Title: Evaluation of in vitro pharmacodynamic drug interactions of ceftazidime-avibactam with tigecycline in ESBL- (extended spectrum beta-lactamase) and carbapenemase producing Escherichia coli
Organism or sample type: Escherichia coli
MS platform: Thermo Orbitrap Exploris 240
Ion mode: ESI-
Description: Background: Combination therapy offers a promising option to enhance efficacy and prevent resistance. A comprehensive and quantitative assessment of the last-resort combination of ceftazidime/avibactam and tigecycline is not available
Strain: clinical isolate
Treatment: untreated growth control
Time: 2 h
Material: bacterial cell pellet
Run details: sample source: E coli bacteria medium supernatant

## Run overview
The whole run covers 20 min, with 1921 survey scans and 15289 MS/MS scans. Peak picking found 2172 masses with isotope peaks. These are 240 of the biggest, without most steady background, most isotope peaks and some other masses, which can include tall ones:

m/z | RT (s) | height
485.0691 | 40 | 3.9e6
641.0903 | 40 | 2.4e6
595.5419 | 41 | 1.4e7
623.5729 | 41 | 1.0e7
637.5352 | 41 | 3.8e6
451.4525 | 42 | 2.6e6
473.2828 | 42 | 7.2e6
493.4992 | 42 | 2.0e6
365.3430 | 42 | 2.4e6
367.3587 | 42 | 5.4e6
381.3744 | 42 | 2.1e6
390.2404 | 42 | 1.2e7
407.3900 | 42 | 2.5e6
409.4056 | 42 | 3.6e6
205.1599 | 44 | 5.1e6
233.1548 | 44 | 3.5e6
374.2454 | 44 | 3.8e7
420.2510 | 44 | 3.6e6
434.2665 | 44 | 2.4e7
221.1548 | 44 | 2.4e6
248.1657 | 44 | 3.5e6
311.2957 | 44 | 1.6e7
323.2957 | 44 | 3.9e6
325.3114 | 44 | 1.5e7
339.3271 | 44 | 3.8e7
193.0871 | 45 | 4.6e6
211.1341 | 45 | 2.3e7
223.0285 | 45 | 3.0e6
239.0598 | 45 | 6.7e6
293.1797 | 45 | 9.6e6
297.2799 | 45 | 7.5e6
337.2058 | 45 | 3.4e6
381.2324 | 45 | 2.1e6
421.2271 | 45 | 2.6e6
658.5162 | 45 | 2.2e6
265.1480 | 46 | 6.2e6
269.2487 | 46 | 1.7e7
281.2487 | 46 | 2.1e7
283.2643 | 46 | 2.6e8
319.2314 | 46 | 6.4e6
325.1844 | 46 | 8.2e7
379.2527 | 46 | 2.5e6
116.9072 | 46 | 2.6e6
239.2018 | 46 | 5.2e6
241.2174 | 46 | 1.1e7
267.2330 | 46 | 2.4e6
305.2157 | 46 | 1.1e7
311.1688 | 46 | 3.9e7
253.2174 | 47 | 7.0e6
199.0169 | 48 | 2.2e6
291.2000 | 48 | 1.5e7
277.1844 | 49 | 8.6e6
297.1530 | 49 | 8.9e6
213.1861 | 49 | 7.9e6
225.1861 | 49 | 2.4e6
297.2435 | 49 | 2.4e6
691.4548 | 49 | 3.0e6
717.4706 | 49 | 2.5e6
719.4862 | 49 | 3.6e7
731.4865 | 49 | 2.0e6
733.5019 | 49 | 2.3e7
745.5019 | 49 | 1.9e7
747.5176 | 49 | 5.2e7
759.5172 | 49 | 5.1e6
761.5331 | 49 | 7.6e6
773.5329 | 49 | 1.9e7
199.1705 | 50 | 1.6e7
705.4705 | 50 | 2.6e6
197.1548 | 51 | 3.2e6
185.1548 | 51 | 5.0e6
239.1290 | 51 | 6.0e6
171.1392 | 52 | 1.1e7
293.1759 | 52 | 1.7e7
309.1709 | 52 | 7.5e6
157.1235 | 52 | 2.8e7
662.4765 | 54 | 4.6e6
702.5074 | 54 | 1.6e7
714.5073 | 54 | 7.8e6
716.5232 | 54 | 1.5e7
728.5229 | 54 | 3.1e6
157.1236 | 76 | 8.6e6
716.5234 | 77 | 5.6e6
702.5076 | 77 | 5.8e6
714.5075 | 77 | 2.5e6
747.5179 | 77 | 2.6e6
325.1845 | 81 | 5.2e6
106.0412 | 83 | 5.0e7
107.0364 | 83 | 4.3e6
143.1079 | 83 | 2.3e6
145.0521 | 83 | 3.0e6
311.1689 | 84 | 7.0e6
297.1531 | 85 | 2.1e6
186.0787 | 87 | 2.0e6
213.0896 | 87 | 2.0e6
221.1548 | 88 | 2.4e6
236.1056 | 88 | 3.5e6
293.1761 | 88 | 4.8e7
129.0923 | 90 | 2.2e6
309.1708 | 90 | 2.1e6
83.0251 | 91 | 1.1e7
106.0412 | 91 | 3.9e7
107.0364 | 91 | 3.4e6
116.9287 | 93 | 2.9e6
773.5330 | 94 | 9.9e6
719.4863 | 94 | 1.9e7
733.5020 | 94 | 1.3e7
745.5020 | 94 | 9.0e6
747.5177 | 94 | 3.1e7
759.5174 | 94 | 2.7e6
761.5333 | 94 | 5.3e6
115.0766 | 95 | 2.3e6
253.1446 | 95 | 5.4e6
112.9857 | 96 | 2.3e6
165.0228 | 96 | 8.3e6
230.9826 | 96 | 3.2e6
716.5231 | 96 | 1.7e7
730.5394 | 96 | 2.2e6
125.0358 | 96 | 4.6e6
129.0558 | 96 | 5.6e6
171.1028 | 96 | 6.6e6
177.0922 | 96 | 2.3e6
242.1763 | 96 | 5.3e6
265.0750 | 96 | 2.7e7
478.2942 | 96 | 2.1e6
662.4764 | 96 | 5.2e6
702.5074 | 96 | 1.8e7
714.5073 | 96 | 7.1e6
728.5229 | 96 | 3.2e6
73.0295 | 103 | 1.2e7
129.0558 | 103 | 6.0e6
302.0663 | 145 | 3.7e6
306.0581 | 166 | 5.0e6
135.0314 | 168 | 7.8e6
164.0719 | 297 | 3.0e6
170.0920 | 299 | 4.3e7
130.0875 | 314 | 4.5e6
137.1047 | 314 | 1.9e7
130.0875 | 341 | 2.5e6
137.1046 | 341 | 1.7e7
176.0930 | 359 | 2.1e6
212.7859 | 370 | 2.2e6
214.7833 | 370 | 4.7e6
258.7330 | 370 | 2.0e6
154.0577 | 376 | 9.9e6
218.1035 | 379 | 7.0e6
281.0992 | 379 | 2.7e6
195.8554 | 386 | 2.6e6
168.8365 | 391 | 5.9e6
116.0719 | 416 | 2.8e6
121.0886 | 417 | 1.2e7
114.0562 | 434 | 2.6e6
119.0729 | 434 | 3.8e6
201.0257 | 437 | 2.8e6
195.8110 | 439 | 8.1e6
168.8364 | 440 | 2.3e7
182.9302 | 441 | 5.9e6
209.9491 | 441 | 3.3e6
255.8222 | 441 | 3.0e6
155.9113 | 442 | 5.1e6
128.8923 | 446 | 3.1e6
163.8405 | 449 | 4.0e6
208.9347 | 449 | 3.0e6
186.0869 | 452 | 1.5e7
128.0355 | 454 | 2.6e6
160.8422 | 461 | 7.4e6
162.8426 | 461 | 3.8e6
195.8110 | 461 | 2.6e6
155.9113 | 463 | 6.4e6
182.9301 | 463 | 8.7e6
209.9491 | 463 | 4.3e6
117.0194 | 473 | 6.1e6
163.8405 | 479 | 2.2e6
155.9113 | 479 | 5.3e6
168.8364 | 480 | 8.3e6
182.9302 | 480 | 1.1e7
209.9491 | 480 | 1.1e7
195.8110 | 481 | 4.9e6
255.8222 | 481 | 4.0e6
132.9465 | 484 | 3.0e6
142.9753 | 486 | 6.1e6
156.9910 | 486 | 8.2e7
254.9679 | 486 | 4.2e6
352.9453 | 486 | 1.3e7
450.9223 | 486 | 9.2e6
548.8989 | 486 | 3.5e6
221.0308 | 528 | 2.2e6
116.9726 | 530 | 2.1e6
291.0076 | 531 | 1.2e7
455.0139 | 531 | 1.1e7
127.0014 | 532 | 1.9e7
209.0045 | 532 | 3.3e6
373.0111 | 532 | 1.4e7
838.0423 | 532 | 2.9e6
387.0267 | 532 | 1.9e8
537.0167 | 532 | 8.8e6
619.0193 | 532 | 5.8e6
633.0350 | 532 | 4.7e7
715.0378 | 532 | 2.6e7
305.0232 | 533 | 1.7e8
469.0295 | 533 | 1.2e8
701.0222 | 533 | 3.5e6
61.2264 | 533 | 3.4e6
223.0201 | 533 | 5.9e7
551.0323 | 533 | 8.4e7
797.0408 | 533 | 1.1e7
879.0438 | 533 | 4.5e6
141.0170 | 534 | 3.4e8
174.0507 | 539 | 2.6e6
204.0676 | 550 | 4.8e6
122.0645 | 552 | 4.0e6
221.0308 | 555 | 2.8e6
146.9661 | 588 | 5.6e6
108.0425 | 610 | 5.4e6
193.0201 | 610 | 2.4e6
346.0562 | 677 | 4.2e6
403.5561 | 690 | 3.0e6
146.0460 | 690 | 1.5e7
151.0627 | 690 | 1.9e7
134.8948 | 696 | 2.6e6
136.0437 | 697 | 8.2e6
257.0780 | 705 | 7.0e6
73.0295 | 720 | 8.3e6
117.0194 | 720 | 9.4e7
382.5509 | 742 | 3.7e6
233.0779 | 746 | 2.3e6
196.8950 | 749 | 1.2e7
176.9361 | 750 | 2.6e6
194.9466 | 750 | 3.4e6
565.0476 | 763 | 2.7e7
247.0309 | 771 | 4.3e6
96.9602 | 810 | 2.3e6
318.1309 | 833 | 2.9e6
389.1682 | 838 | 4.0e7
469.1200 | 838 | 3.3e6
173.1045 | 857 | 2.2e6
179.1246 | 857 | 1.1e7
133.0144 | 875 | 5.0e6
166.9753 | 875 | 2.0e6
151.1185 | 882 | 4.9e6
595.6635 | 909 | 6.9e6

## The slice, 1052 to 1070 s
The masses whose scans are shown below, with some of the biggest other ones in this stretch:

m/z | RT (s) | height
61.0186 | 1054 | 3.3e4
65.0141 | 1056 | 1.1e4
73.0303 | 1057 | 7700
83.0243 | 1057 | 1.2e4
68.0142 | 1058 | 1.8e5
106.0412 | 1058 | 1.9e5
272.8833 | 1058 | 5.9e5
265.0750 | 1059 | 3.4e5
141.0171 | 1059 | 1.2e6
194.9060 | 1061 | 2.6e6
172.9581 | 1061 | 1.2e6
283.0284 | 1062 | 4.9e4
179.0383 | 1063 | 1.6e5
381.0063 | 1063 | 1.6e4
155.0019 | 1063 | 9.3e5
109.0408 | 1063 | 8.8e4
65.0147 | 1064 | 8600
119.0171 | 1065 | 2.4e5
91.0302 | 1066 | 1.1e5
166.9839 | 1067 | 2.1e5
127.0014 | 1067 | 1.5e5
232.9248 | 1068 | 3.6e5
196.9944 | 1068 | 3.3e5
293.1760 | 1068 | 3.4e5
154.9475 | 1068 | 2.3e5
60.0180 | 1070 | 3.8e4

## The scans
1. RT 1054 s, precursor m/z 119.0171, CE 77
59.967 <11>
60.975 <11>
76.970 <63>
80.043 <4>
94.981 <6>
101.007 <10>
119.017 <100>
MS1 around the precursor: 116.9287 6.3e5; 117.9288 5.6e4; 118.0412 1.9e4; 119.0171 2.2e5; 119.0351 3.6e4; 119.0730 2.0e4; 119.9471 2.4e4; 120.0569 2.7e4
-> Precursor loses H2O to 101.007, C3H6 to 76.970. Ion formula probably C4H7O2S-.

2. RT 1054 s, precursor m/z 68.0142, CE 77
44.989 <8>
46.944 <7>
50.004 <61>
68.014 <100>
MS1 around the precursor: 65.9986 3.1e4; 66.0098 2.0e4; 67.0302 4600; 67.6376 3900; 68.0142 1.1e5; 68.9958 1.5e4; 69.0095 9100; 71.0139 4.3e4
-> Precursor loses H2O to 50.004. Likely formula C3H3NO ([M-H]-, ion C3H2NO-).

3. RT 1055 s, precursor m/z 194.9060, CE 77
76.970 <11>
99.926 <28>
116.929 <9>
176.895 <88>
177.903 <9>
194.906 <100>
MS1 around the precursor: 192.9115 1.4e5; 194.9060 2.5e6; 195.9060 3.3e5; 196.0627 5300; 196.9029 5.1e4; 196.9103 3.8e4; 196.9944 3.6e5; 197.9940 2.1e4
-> Likely inorganic or metal-containing ion.

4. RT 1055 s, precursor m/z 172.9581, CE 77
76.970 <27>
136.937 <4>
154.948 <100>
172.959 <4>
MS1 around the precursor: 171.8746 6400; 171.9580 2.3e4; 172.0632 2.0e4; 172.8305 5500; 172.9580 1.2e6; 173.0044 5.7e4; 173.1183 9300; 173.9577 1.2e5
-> Precursor loses H2O to 154.948. Ion formula probably C2H5O5S2-. This ion alone may not settle the call.

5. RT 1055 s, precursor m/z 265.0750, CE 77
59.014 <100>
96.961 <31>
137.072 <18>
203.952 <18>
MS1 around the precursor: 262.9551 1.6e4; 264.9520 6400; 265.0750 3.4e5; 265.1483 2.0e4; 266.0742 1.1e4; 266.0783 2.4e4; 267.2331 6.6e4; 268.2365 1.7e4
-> Composition C10H17O6S-; not identified further. This scan alone may not settle the call.

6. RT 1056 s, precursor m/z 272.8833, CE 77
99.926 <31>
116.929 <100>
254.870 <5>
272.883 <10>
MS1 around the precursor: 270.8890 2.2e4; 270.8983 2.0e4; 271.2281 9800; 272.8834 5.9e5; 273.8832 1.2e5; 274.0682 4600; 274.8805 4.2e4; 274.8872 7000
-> Likely inorganic or metal-containing ion. This scan alone may not settle the call.

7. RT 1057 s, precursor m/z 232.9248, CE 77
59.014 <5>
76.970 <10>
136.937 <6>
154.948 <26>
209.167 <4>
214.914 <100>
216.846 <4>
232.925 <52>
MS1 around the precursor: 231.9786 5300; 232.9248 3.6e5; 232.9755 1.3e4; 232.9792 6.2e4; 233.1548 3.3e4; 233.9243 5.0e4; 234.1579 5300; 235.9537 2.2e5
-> Likely inorganic or metal-containing ion.

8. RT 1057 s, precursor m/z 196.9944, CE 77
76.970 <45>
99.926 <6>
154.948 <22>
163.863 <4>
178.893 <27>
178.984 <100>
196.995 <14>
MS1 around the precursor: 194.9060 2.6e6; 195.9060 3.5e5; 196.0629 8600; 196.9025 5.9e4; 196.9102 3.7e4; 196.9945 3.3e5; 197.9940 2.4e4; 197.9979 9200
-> Likely inorganic or metal-containing ion.

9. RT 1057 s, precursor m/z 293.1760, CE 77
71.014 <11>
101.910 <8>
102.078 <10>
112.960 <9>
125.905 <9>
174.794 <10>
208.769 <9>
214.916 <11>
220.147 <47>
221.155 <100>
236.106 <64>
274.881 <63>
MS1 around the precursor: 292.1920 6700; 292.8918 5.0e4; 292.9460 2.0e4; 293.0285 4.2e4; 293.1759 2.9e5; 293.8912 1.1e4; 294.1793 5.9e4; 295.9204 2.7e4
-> Composition C17H25O4-; not identified further. This scan alone may not settle the call.

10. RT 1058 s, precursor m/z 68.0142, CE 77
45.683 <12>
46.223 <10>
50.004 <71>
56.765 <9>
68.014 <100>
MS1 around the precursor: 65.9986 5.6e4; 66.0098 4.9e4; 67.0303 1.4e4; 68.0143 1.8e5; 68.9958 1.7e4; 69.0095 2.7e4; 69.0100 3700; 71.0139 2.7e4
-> Precursor loses H2O to 50.004. Likely formula C3H3NO ([M-H]-, ion C3H2NO-). This scan alone may not settle the call.

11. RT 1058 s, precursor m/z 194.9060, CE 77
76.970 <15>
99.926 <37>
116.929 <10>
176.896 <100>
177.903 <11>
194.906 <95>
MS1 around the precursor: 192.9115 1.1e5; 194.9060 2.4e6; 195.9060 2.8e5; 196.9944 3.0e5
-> Likely inorganic or metal-containing ion.

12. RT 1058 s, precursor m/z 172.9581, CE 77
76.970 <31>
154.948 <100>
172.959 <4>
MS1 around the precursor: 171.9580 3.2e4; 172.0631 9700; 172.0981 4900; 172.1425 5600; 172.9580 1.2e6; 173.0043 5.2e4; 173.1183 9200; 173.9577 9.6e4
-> Precursor loses H2O to 154.948. Ion formula probably C2H5O5S2-. This ion alone may not settle the call.

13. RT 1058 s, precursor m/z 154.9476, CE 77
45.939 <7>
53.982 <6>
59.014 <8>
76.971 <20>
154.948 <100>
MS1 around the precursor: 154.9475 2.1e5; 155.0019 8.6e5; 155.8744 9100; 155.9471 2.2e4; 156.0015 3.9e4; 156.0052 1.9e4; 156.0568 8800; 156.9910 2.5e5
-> Ion formula probably C2H3O4S2-. The spectrum may be mixed.

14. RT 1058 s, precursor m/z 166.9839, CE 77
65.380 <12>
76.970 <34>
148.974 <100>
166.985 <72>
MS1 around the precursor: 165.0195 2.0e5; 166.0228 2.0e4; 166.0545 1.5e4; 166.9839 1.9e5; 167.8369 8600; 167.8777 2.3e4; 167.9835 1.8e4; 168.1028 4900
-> Likely inorganic or metal-containing ion.

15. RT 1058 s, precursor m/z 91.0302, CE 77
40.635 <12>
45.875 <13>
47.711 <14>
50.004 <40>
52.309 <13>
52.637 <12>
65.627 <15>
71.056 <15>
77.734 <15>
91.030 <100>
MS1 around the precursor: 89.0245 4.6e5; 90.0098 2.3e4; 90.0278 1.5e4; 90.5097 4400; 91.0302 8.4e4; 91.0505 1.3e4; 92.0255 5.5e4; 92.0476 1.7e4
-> Likely formula C5H4N2 ([M-H]-, ion C5H3N2-).

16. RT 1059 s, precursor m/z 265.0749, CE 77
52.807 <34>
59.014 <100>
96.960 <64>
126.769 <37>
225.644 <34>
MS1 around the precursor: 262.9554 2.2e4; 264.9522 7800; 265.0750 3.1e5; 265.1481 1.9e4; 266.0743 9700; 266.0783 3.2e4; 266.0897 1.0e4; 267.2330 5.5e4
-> Likely formula C10H18O6S ([M-H]-, ion C10H17O6S-). This scan alone may not settle the call.

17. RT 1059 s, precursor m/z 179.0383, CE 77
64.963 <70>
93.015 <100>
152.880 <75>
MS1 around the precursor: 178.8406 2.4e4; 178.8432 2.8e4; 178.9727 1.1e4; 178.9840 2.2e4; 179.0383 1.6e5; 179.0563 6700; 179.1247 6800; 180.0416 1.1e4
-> Ion formula probably C6H11O4S-. This scan alone may not settle the call. Much of the strong signal is not assigned to this ion.

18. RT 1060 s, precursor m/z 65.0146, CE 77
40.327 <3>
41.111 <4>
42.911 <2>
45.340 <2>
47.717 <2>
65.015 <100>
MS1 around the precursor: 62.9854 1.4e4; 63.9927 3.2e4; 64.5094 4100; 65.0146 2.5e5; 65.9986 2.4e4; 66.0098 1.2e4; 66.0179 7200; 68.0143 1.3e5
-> Ion formula probably C3HN2-. This scan alone may not settle the call.

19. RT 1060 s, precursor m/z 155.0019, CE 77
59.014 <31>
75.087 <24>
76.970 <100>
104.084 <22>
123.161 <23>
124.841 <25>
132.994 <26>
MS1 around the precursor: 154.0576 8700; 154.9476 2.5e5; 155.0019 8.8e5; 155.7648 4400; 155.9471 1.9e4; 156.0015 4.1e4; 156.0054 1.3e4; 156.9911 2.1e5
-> Ion formula probably C3H7O5S-.
Structure candidates for C3H8O5S [M-H]-, most likely first: methyl 2,2-dihydroxyethanesulfonate, COS(=O)(=O)CC(O)O, p=8%; 2-hydroxypropan-2-yl hydrogen sulfate, CC(C)(O)OS(=O)(=O)O, p=3%; other, p=89%

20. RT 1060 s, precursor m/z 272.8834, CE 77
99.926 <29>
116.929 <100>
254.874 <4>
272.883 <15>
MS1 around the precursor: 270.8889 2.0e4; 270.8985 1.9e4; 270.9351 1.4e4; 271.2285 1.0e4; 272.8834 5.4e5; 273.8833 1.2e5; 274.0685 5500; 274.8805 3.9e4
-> Likely inorganic or metal-containing ion. This scan alone may not settle the call.

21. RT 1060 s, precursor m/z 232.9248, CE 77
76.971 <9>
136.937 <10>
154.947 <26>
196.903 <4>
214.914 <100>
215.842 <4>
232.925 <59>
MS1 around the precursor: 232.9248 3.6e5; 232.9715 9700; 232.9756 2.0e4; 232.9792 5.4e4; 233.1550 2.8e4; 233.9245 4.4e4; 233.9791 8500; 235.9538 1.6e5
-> Likely inorganic or metal-containing ion.

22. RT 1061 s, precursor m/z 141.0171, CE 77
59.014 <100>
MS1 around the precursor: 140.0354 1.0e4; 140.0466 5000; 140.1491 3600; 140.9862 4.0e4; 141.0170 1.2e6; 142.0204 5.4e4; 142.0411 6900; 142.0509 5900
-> Ion formula probably C4H6NaO4-. This ion alone may not settle the call.

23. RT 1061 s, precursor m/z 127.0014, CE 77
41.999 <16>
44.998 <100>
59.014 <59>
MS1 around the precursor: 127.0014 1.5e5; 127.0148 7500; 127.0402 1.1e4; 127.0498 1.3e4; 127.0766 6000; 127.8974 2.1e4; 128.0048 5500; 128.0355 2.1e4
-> Reads as salt cluster ion (C3H4O4Na-).

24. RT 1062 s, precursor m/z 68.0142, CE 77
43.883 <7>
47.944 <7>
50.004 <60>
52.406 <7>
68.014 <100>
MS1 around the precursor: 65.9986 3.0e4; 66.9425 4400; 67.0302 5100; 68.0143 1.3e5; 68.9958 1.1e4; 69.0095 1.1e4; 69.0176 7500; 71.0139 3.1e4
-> Precursor loses H2O to 50.004. Likely formula C3H3NO ([M-H]-, ion C3H2NO-).

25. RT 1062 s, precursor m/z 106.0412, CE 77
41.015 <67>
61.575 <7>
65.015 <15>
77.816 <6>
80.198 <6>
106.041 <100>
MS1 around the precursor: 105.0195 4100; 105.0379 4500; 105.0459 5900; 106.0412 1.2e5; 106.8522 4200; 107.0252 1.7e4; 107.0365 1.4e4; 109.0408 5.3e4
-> Likely formula C5H5N3 ([M-H]-, ion C5H4N3-).
Structure candidates for C5H5N3 [M-H]-, most likely first: 5-ethynyl-1H-imidazol-2-amine, C#Cc1cnc(N)[nH]1, p=10%; CC(CC#N)=NC#N (in silico), p=4%; other, p=86%

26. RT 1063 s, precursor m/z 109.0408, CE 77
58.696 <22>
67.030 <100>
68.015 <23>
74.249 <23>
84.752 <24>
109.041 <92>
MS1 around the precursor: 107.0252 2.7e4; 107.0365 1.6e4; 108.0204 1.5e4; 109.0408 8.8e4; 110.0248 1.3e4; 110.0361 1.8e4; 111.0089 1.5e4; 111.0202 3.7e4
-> Precursor loses C2H2O to 67.030. Likely formula C5H6N2O ([M-H]-, ion C5H5N2O-).

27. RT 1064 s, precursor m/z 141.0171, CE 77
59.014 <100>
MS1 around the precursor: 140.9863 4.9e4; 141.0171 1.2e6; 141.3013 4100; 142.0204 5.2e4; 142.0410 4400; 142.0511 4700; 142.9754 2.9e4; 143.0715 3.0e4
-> Ion formula probably C4H6NaO4-. This ion alone may not settle the call.

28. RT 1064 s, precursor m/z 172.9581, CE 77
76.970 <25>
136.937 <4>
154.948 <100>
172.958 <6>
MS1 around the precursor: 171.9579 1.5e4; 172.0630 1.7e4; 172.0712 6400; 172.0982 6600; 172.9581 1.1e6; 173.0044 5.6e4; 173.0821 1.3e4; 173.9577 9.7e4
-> Precursor loses H2O to 154.948. Ion formula probably C2H5O5S2-. This ion alone may not settle the call.

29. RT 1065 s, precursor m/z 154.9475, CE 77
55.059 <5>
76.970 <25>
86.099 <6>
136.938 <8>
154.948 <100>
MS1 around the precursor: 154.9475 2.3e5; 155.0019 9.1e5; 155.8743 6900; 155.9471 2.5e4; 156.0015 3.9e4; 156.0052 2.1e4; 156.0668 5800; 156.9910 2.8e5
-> Precursor loses H2O to 136.938. Ion formula probably C2H3O4S2-. This scan alone may not settle the call. The spectrum may be mixed.

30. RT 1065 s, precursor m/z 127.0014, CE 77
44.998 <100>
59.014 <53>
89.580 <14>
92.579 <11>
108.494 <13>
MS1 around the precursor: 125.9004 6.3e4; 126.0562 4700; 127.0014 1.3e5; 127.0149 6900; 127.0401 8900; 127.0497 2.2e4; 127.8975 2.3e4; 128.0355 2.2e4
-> Reads as salt cluster ion (C3H4O4Na-).

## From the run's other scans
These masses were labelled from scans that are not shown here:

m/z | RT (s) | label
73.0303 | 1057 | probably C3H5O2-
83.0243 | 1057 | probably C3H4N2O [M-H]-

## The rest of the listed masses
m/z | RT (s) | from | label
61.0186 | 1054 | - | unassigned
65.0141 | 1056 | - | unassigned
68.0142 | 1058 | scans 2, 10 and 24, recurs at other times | probably C3H3NO [M-H]- (perhaps background, or a peak's tail)
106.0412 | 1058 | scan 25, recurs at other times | probably C5H5N3 [M-H]- (perhaps background, or a peak's tail)
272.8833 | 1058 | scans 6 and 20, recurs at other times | probably an inorganic or metal-containing ion (perhaps background, or a peak's tail)
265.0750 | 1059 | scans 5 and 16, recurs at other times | probably C10H18O6S [M-H]- (perhaps background, or a peak's tail)
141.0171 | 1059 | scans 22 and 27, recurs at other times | tentatively C4H6NaO4- (perhaps background, or a peak's tail)
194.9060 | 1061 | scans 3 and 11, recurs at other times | probably an inorganic or metal-containing ion (perhaps background, or a peak's tail)
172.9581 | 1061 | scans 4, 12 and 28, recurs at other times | tentatively C2H5O5S2- (perhaps background, or a peak's tail)
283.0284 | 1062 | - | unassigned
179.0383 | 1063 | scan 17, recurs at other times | tentatively C6H11O4S- (the spectrum may be mixed) (perhaps background, or a peak's tail)
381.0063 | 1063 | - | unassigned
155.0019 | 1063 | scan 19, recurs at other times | tentatively C3H7O5S- (perhaps background, or a peak's tail)
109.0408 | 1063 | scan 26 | probably C5H6N2O [M-H]-
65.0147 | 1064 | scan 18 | tentatively C3HN2-
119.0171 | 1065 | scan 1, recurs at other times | tentatively C4H7O2S- (perhaps background, or a peak's tail)
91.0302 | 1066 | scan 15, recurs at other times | probably C5H4N2 [M-H]- (perhaps background, or a peak's tail)
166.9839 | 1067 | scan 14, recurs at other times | probably an inorganic or metal-containing ion (perhaps background, or a peak's tail)
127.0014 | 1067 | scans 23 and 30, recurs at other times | probably a salt cluster ion (perhaps background, or a peak's tail)
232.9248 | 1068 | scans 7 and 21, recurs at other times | probably an inorganic or metal-containing ion (perhaps background, or a peak's tail)
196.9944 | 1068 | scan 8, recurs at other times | probably an inorganic or metal-containing ion (perhaps background, or a peak's tail)
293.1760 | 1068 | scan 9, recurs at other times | probably C17H25O4- (perhaps background, or a peak's tail)
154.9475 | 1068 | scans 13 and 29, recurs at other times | tentatively C2H3O4S2- (the spectrum may be mixed) (perhaps background, or a peak's tail)
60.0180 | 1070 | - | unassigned